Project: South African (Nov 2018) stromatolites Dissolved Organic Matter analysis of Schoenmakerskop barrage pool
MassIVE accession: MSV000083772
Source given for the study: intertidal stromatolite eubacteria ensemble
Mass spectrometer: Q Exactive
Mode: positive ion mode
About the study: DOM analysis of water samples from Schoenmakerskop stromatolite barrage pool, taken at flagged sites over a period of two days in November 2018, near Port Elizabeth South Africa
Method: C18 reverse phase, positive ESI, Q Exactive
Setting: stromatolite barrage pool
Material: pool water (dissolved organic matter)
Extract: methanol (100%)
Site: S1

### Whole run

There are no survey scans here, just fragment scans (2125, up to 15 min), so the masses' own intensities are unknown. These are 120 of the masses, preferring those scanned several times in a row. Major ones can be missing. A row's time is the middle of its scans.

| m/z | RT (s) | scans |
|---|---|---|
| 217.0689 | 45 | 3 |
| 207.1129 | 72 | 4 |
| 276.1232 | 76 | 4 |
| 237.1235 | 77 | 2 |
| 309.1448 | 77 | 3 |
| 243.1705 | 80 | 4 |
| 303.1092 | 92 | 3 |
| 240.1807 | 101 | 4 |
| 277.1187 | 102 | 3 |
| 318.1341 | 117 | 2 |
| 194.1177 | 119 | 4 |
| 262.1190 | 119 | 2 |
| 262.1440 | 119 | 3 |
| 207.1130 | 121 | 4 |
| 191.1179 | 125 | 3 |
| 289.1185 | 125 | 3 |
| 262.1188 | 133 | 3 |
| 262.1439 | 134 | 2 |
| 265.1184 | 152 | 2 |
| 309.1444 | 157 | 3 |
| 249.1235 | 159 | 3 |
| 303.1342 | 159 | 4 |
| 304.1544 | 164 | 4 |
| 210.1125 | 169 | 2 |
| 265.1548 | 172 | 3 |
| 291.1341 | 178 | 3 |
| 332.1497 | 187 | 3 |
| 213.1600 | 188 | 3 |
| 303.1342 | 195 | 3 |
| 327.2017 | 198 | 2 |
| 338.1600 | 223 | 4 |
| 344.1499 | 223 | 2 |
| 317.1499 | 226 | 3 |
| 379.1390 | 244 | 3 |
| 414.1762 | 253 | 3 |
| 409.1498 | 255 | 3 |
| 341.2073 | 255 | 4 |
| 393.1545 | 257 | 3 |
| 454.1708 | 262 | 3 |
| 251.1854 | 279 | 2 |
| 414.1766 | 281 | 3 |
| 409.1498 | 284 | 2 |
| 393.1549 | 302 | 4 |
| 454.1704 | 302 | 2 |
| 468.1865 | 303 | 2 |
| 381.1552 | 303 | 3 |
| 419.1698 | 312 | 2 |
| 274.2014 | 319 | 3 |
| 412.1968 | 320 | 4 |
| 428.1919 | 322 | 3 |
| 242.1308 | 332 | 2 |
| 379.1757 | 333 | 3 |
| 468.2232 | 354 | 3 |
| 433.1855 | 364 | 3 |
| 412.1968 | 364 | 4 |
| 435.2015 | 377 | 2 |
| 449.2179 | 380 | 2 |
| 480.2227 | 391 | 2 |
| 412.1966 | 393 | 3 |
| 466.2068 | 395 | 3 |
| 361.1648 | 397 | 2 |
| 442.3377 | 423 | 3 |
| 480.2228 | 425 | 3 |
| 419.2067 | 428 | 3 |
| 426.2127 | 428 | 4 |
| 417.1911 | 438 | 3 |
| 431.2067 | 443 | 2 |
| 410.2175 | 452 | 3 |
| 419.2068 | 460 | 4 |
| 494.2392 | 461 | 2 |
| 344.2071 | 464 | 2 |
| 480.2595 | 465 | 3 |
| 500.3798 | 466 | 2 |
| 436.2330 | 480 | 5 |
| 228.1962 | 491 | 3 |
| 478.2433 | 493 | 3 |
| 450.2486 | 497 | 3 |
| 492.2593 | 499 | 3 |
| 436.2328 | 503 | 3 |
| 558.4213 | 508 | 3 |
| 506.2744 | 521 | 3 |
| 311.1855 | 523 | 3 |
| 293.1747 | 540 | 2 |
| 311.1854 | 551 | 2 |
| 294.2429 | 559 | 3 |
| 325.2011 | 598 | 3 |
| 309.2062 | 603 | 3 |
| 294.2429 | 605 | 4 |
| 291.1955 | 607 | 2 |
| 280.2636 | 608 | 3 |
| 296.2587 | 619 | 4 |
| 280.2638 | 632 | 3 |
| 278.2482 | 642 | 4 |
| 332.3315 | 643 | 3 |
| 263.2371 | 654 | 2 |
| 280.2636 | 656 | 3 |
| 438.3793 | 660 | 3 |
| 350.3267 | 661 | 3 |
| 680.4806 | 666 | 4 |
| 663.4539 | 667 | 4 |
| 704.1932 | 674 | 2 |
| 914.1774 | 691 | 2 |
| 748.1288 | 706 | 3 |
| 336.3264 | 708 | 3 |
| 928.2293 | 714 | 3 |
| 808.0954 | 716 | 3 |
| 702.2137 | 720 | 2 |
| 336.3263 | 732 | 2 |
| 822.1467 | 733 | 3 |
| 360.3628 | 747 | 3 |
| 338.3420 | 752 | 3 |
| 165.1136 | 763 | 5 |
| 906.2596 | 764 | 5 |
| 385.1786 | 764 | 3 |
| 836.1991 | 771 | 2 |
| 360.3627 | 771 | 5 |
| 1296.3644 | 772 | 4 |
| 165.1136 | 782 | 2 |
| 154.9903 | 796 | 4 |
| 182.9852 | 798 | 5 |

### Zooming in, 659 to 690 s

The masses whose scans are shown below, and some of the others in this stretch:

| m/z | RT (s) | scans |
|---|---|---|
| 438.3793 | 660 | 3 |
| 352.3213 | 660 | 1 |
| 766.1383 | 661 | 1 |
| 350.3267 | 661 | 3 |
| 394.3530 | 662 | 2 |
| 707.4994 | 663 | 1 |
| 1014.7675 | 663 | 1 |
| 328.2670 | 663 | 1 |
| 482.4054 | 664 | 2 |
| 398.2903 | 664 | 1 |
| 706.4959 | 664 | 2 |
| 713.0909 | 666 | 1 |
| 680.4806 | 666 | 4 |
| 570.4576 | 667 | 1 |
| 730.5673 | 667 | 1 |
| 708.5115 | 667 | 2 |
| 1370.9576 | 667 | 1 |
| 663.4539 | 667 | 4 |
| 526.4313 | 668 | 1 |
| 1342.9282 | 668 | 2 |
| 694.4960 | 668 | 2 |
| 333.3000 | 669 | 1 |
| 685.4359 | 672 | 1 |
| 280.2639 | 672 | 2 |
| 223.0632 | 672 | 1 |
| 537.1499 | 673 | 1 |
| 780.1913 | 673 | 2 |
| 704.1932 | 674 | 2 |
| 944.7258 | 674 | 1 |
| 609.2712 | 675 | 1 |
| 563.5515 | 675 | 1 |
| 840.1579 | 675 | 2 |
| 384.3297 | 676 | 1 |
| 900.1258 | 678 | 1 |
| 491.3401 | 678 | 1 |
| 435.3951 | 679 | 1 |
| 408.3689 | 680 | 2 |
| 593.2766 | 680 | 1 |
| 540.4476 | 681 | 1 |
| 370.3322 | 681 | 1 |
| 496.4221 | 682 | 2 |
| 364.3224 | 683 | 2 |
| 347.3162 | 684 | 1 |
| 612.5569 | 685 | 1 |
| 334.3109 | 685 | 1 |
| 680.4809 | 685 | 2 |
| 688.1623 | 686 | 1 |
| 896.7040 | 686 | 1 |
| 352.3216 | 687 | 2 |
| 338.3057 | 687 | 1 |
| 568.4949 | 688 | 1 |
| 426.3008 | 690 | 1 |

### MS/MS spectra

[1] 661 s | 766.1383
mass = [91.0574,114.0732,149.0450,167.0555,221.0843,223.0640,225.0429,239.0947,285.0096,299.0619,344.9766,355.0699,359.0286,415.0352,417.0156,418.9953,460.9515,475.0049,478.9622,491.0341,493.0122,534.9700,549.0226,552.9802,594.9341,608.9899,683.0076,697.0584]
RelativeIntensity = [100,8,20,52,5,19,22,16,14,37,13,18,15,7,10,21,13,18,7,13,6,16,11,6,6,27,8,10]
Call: Likely siloxane background ion. Estimated probability 0.95.

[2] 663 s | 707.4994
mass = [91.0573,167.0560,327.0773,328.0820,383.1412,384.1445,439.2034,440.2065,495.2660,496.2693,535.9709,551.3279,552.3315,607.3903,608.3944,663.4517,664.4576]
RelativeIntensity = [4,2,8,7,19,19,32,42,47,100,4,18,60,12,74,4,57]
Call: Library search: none. Ranked ion formulas (unconfirmed): C43H67N2O6+ 0.19.

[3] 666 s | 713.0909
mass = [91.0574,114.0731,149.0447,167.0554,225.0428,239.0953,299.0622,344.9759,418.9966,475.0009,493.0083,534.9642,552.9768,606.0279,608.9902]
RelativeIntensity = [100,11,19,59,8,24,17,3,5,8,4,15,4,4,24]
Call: Likely siloxane background ion. Estimated probability 0.95.

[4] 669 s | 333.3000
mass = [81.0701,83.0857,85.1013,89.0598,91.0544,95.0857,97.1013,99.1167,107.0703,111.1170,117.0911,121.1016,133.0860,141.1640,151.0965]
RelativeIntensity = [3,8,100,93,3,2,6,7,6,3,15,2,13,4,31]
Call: Likely formula C19H40O4 ([M+H]+, ion C19H41O4+). Estimated probability 0.98. Likely class: Organooxygen compounds.
Structure candidates for C19H40O4 [M+H]+, most likely first:
- 1-[1-(1-decoxypropan-2-yloxy)propan-2-yloxy]propan-2-ol, CCCCCCCCCCOCC(C)OCC(C)OCC(C)O, p=0.26
- 2-[2-(2-tridecoxyethoxy)ethoxy]ethanol, CCCCCCCCCCCCCOCCOCCOCCO, p=0.11
- CC(CO)OCC(C)OCC(C)OC(C)(C)C(C)CC(C)(C)C, p=0.03
- something else, p=0.60
Peak formulas, by exact mass:
- 83.0857 C6H11+
- 85.1013 C6H13+
- 97.1013 C7H13+
- 99.1167 C7H15+
- 107.0703 C4H11O3+
- 117.0911 C6H13O2+
- 151.0965 C6H15O4+

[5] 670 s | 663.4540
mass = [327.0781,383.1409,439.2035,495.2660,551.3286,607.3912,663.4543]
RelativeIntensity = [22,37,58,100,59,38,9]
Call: [M+H]+ of Tris(2,4-di-tert-butylphenyl)phosphate (C42H63O4P); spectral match. CC(C)(C)c1ccc(OP(=O)(Oc2ccc(C(C)(C)C)cc2C(C)(C)C)Oc2ccc(C(C)(C)C)cc2C(C)(C)C)c(C(C)(C)C)c1 Isomers are not excluded. Class: Organic acids and derivatives > Organic phosphoric acids and derivatives.
Peak formulas, by exact mass:
- 383.1409 C22H24O4P+
- 439.2035 C26H32O4P+
- 495.2660 C30H40O4P+
- 551.3286 C34H48O4P+
- 607.3912 C38H56O4P+ (loss of C4H8)
- 663.4543 C42H64O4P+ precursor

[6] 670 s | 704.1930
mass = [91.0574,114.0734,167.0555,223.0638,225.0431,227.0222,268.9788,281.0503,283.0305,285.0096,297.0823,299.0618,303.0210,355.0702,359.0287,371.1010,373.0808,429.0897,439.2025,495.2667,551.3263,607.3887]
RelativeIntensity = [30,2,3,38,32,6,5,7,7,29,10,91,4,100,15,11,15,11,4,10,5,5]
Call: Likely siloxane background ion. Estimated probability 0.95.

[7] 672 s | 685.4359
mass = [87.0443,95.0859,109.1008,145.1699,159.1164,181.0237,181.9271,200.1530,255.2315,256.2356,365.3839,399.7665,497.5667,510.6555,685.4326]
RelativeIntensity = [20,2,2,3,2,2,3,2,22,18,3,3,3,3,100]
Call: Comes out with scan 5, and the two masses fit one molecule, C42H63O4P, as [M+H]+ there and [M+Na]+ here. The ion is then C42H63NaO4P+.

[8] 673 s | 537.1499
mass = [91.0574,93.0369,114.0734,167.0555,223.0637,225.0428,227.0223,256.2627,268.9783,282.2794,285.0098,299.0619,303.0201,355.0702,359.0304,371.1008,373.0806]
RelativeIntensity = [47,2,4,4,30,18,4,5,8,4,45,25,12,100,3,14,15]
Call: Likely siloxane background ion. Estimated probability 0.95.

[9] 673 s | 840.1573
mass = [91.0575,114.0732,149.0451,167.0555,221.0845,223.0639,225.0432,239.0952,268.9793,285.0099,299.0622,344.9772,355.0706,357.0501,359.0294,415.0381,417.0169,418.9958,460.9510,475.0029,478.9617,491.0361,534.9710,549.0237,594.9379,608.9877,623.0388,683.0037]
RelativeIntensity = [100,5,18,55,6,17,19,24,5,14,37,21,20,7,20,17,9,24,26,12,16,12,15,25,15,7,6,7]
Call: Likely siloxane background ion. Estimated probability 0.95.

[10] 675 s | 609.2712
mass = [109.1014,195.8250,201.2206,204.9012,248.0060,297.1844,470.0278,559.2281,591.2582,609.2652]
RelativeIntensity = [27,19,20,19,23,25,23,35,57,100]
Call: Tentative composition C35H37N4O6+. Estimated probability 0.52. Likely class: Tetrapyrroles and derivatives.
Peak formulas, by exact mass:
- 109.1014 C8H13+
- 297.1844 C20H25O2+
- 591.2582 C35H35N4O5+ (loss of H2O)
- 609.2652 C35H37N4O6+ precursor

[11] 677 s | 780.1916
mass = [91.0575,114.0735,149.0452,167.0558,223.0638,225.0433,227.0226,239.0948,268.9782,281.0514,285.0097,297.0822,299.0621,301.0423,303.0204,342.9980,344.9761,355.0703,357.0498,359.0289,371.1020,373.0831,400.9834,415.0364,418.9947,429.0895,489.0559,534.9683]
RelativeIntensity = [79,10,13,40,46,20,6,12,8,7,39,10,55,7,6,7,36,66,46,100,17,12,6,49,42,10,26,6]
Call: Likely siloxane background ion. Estimated probability 0.95.

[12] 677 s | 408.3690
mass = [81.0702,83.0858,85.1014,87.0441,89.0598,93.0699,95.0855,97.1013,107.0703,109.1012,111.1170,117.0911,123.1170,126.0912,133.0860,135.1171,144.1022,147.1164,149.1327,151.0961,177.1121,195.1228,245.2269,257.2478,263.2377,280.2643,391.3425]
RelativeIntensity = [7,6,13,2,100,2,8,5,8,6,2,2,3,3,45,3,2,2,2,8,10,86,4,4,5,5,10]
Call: Tentatively 2-[2-[2-(2-tetradecoxyethoxy)ethoxy]ethoxy]ethanol, CCCCCCCCCCCCCCOCCOCCOCCOCCO or a related isomer (C22H46O5, [M+NH4]+). Estimated probability 0.61. Likely class: Organooxygen compounds.
Peak formulas, by exact mass:
- 81.0702 C6H9+
- 83.0858 C6H11+
- 85.1014 C6H13+
- 95.0855 C7H11+
- 97.1013 C7H13+
- 107.0703 C4H11O3+
- 109.1012 C8H13+
- 151.0961 C6H15O4+
- 195.1228 C8H19O5+
- 391.3425 C22H47O5+ (loss of NH3)

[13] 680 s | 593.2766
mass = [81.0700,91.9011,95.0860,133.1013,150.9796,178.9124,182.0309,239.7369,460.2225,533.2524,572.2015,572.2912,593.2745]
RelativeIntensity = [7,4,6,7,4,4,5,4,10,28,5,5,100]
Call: Tentative composition C35H37N4O5+. This ion alone may not settle the call.

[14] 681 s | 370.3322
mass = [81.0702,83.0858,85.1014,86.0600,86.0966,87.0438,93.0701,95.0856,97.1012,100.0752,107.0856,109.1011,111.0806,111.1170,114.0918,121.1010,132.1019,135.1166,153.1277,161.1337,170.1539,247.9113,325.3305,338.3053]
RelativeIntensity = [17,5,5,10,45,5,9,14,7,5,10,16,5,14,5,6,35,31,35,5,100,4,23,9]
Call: Likely formula C22H43NO3 ([M+H]+, ion C22H44NO3+). Estimated probability 0.95.
Structure candidates for C22H43NO3 [M+H]+, most likely first:
- [(3R)-1-amino-1-oxodecan-3-yl] dodecanoate, CCCCCCCCCCCC(=O)OC(CCCCCCC)CC(N)=O, p=0.45
- something else, p=0.55
Peak formulas, by exact mass:
- 81.0702 C6H9+
- 83.0858 C6H11+
- 85.1014 C6H13+
- 86.0600 C4H8NO+
- 86.0966 C5H12N+
- 87.0438 C4H7O2+
- 93.0701 C7H9+
- 95.0856 C7H11+
- 97.1012 C7H13+
- 100.0752 C5H10NO+
- 107.0856 C8H11+
- 109.1011 C8H13+
- 111.0806 C7H11O+
- 111.1170 C8H15+
- 114.0918 C6H12NO+
- 121.1010 C9H13+
- 132.1019 C6H14NO2+
- 135.1166 C10H15+
- 153.1277 C10H17O+
- 170.1539 C10H20NO+
- 338.3053 C21H40NO2+ (loss of CH4O)

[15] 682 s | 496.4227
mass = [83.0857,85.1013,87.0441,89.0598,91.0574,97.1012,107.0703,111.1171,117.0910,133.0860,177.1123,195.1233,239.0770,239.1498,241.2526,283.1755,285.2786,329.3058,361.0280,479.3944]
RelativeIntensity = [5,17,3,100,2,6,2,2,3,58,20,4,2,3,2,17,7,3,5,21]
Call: Tentatively 3,6,9,12,15,18-Hexaoxadotriacontan-1-ol, CCCCCCCCCCCCCCOCCOCCOCCOCCOCCOCCO or a related isomer (C26H54O7, [M+NH4]+). Estimated probability 0.59. Likely class: Organooxygen compounds.
Peak formulas, by exact mass:
- 83.0857 C6H11+
- 85.1013 C6H13+
- 97.1012 C7H13+
- 283.1755 C12H27O7+
- 479.3944 C26H55O7+ (loss of NH3)

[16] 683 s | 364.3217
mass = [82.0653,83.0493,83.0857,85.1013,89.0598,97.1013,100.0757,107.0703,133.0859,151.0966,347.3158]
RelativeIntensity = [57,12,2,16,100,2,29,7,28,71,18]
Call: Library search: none. Formula: undetermined. By mass alone: 151.0966 C6H15O4+, 133.0859 C6H13O3+, 107.0703 C4H11O3+, 100.0757 C5H10NO+, 89.0598 C4H9O2+, 85.1013 C6H13+, 83.0493 C5H7O+, 82.0653 C5H8N+. Possible markers: 133.0859 (polyethylene glycol unit), 89.0598 (polyethylene glycol unit).

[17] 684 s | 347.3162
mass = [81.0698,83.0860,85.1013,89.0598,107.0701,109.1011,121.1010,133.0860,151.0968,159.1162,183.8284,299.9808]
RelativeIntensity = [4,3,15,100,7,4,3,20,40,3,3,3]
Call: Ion formula C20H43O4+; adduct and structure open. Estimated probability 1.00. Likely class: Organooxygen compounds.
Peak formulas, by exact mass:
- 81.0698 C6H9+
- 85.1013 C6H13+
- 107.0701 C4H11O3+
- 151.0968 C6H15O4+

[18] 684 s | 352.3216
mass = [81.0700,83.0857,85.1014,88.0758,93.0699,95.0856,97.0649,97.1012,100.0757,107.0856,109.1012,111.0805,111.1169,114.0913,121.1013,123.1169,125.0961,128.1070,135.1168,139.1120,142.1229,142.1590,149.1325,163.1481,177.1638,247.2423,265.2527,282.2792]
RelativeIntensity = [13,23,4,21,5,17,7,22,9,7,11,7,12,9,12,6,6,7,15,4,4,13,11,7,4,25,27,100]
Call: Likely formula C22H41NO2 ([M+H]+, ion C22H42NO2+). Estimated probability 0.78.
Structure candidates for C22H41NO2 [M+H]+, most likely first:
- N-butanoyloctadec-9-enamide, CCCCCCCCC=CCCCCCCCC(=O)NC(=O)CCC, p=0.21
- N-(2-methylprop-2-enoyl)octadecanamide, C=C(C)C(=O)NC(=O)CCCCCCCCCCCCCCCCC, p=0.04
- something else, p=0.75
Peak formulas, by exact mass:
- 81.0700 C6H9+
- 83.0857 C6H11+
- 85.1014 C6H13+
- 88.0758 C4H10NO+
- 93.0699 C7H9+
- 95.0856 C7H11+
- 97.0649 C6H9O+
- 97.1012 C7H13+
- 100.0757 C5H10NO+
- 107.0856 C8H11+
- 109.1012 C8H13+
- 111.0805 C7H11O+
- 111.1169 C8H15+
- 114.0913 C6H12NO+
- 121.1013 C9H13+
- 123.1169 C9H15+
- 125.0961 C8H13O+
- 128.1070 C7H14NO+
- 135.1168 C10H15+
- 139.1120 C9H15O+
- 142.1590 C9H20N+
- 149.1325 C11H17+
- 163.1481 C12H19+
- 247.2423 C18H31+
- 265.2527 C18H33O+ (loss of C4H9NO)
- 282.2792 C18H36NO+ (loss of C4H6O)

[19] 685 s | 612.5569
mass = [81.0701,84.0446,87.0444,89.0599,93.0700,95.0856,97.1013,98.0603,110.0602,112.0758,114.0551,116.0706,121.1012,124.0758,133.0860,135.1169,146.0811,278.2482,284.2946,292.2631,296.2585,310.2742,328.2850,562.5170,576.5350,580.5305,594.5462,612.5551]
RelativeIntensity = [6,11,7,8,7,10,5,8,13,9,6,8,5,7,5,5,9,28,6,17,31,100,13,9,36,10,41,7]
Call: Likely formula C37H73NO5 ([M+H]+, ion C37H74NO5+). Estimated probability 0.98.
Peak formulas, by exact mass:
- 81.0701 C6H9+
- 84.0446 C4H6NO+
- 87.0444 C4H7O2+
- 93.0700 C7H9+
- 95.0856 C7H11+
- 97.1013 C7H13+
- 98.0603 C5H8NO+
- 110.0602 C6H8NO+
- 112.0758 C6H10NO+
- 114.0551 C5H8NO2+
- 116.0706 C5H10NO2+
- 121.1012 C9H13+
- 124.0758 C7H10NO+
- 135.1169 C10H15+
- 146.0811 C6H12NO3+
- 278.2482 C18H32NO+
- 284.2946 C18H38NO+
- 292.2631 C19H34NO+
- 296.2585 C18H34NO2+
- 310.2742 C19H36NO2+
- 328.2850 C19H38NO3+
- 576.5350 C37H70NO3+ (loss of 2 H2O)
- 580.5305 C36H70NO4+ (loss of CH4O)
- 594.5462 C37H72NO4+ (loss of H2O)
- 612.5551 C37H74NO5+ precursor

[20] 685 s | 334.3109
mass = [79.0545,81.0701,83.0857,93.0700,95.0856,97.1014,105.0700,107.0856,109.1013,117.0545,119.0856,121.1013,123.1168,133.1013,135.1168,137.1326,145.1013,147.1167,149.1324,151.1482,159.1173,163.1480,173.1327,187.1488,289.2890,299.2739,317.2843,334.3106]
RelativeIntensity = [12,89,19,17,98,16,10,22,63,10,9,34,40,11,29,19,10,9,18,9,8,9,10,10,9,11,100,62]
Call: Comes out with scan 18, and the two masses fit one molecule, C22H41NO2, as [M+H]+ there and [M+H-H2O]+ here. So this ion is probably C22H40NO+.
Peak formulas, by exact mass:
- 79.0545 C6H7+
- 81.0701 C6H9+
- 83.0857 C6H11+
- 93.0700 C7H9+
- 95.0856 C7H11+
- 97.1014 C7H13+
- 105.0700 C8H9+
- 107.0856 C8H11+
- 109.1013 C8H13+
- 119.0856 C9H11+
- 121.1013 C9H13+
- 123.1168 C9H15+
- 133.1013 C10H13+
- 135.1168 C10H15+
- 137.1326 C10H17+
- 145.1013 C11H13+
- 147.1167 C11H15+
- 149.1324 C11H17+
- 151.1482 C11H19+
- 159.1173 C12H15+
- 163.1480 C12H19+
- 173.1327 C13H17+
- 289.2890 C21H37+ (loss of CH3NO)
- 299.2739 C22H35+ (loss of H2O + NH3)
- 317.2843 C22H37O+ (loss of NH3)
- 334.3106 C22H40NO+ precursor

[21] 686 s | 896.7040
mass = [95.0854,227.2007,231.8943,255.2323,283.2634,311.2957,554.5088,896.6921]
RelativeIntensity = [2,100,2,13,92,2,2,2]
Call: Tentatively CCCCCCCCCCCCCCCC(=O)OCCOCCOCCOCCOCCOCCOCCOCCOCCOCCOC(=O)CCCCCCCCCCC or a related isomer (C48H94O13, [M+NH4]+). Estimated probability 0.59. Likely class: Glycerolipids.
Peak formulas, by exact mass:
- 227.2007 C14H27O2+
- 255.2323 C16H31O2+
- 283.2634 C18H35O2+

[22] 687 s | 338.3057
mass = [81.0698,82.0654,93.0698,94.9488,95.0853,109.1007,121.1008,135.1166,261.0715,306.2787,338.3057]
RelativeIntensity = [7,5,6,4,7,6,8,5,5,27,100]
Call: Ion formula C21H40NO2+; adduct and structure open. Estimated probability 0.99.
Peak formulas, by exact mass:
- 81.0698 C6H9+
- 82.0654 C5H8N+
- 93.0698 C7H9+
- 95.0853 C7H11+
- 109.1007 C8H13+
- 121.1008 C9H13+
- 135.1166 C10H15+
- 306.2787 C20H36NO+ (loss of CH4O)
- 338.3057 C21H40NO2+ precursor

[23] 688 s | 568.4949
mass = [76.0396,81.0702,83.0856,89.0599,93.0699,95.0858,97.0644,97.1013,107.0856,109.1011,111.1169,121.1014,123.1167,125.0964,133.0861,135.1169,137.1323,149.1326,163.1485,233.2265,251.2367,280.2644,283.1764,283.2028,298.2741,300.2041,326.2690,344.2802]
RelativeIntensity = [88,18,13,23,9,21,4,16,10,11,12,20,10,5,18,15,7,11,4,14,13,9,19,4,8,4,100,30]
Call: Likely formula C34H65NO5 ([M+H]+, ion C34H66NO5+). Estimated probability 0.98. Likely class: Carboxylic acids and derivatives.
Structure candidates for C34H65NO5 [M+H]+, most likely first:
- CC(C)CCCCCCCCCCCC(=O)OC(CCCCCCCCCCCC(C)C)CC(=O)NCC(=O)O, p=0.48
- something else, p=0.52
Peak formulas, by exact mass:
- 76.0396 C2H6NO2+
- 81.0702 C6H9+
- 83.0856 C6H11+
- 93.0699 C7H9+
- 95.0858 C7H11+
- 97.0644 C6H9O+
- 97.1013 C7H13+
- 107.0856 C8H11+
- 109.1011 C8H13+
- 111.1169 C8H15+
- 121.1014 C9H13+
- 123.1167 C9H15+
- 125.0964 C8H13O+
- 135.1169 C10H15+
- 137.1323 C10H17+
- 149.1326 C11H17+
- 233.2265 C17H29+
- 251.2367 C17H31O+
- 280.2644 C18H34NO+
- 298.2741 C18H36NO2+
- 326.2690 C19H36NO3+
- 344.2802 C19H38NO4+

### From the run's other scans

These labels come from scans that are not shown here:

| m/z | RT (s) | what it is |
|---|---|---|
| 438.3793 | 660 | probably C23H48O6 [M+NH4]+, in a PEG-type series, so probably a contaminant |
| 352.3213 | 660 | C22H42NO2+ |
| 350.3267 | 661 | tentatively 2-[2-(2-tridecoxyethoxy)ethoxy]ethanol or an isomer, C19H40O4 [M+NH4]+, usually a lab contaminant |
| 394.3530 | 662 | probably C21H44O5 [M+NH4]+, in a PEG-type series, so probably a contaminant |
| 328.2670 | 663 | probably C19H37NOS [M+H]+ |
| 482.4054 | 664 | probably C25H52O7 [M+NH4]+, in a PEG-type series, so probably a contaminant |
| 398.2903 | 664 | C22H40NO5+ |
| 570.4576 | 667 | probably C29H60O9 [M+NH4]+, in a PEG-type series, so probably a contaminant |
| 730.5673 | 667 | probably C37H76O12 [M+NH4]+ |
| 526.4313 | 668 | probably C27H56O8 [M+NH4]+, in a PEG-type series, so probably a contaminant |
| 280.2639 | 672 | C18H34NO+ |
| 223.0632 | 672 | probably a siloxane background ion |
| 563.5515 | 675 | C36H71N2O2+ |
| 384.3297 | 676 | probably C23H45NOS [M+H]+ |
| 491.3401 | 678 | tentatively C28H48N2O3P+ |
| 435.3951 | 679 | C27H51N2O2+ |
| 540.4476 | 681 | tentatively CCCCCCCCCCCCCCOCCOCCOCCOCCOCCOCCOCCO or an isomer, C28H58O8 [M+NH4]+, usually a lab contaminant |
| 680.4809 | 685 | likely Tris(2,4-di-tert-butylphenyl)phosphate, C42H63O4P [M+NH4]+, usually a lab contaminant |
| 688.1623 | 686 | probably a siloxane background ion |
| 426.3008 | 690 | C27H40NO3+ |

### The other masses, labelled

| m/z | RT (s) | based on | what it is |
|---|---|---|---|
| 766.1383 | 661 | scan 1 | probably a siloxane background ion |
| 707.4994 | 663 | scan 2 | unassigned |
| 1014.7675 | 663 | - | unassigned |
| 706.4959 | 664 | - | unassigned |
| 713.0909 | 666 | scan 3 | probably a siloxane background ion |
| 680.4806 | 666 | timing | probably [M+NH4]+ of the molecule that gives 663.4539 (putatively Tris(2,4-di-tert-butylphenyl)phosphate), usually a lab contaminant |
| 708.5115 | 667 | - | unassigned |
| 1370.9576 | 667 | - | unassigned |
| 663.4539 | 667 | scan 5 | putatively Tris(2,4-di-tert-butylphenyl)phosphate, C42H63O4P [M+H]+, usually a lab contaminant |
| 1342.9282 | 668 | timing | probably [2M+NH4]+ of the molecule that gives 663.4539 (putatively Tris(2,4-di-tert-butylphenyl)phosphate), usually a lab contaminant |
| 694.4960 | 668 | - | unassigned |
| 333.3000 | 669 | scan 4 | probably C19H40O4 [M+H]+ |
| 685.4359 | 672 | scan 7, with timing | probably [M+Na]+ of the molecule that gives 663.4539 (putatively Tris(2,4-di-tert-butylphenyl)phosphate), usually a lab contaminant |
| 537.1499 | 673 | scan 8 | probably a siloxane background ion |
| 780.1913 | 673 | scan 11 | probably a siloxane background ion |
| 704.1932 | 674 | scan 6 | probably a siloxane background ion |
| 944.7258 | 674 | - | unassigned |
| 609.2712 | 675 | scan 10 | tentatively C35H37N4O6+ |
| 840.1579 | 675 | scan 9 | probably a siloxane background ion |
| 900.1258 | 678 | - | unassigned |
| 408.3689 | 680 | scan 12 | tentatively 2-[2-[2-(2-tetradecoxyethoxy)ethoxy]ethoxy]ethanol or an isomer, C22H46O5 [M+NH4]+, usually a lab contaminant |
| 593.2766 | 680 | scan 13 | tentatively C35H37N4O5+ |
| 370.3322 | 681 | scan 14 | probably C22H43NO3 [M+H]+ |
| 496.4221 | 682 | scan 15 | tentatively 3,6,9,12,15,18-Hexaoxadotriacontan-1-ol or an isomer, C26H54O7 [M+NH4]+, usually a lab contaminant |
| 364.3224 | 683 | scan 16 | unassigned |
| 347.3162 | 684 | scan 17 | C20H43O4+ |
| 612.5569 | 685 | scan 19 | probably C37H73NO5 [M+H]+ |
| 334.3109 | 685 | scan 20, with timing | probably [M+H-H2O]+ of the molecule that gives 352.3216 (C22H41NO2) |
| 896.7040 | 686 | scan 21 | tentatively CCCCCCCCCCCCCCCC(=O)OCCOCCOCCOCCOCCOCCOCCOCCOCCOCCOC(=O)CCCCCCCCCCC or an isomer, C48H94O13 [M+NH4]+, usually a lab contaminant |
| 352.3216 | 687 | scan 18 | probably C22H41NO2 [M+H]+ |
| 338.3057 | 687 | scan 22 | C21H40NO2+ |
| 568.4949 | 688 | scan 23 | probably C34H65NO5 [M+H]+ |

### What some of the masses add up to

- At 667 s, 4 masses probably come from one molecule, putatively Tris(2,4-di-tert-butylphenyl)phosphate (C42H63O4P), usually a lab contaminant: 663.4539 [M+H]+, 685.4359 [M+Na]+, 680.4806 [M+NH4]+ and 1342.9282 [2M+NH4]+.
- At 687 s, 2 masses probably come from one molecule, C22H41NO2: 352.3216 [M+H]+ and 334.3109 [M+H-H2O]+.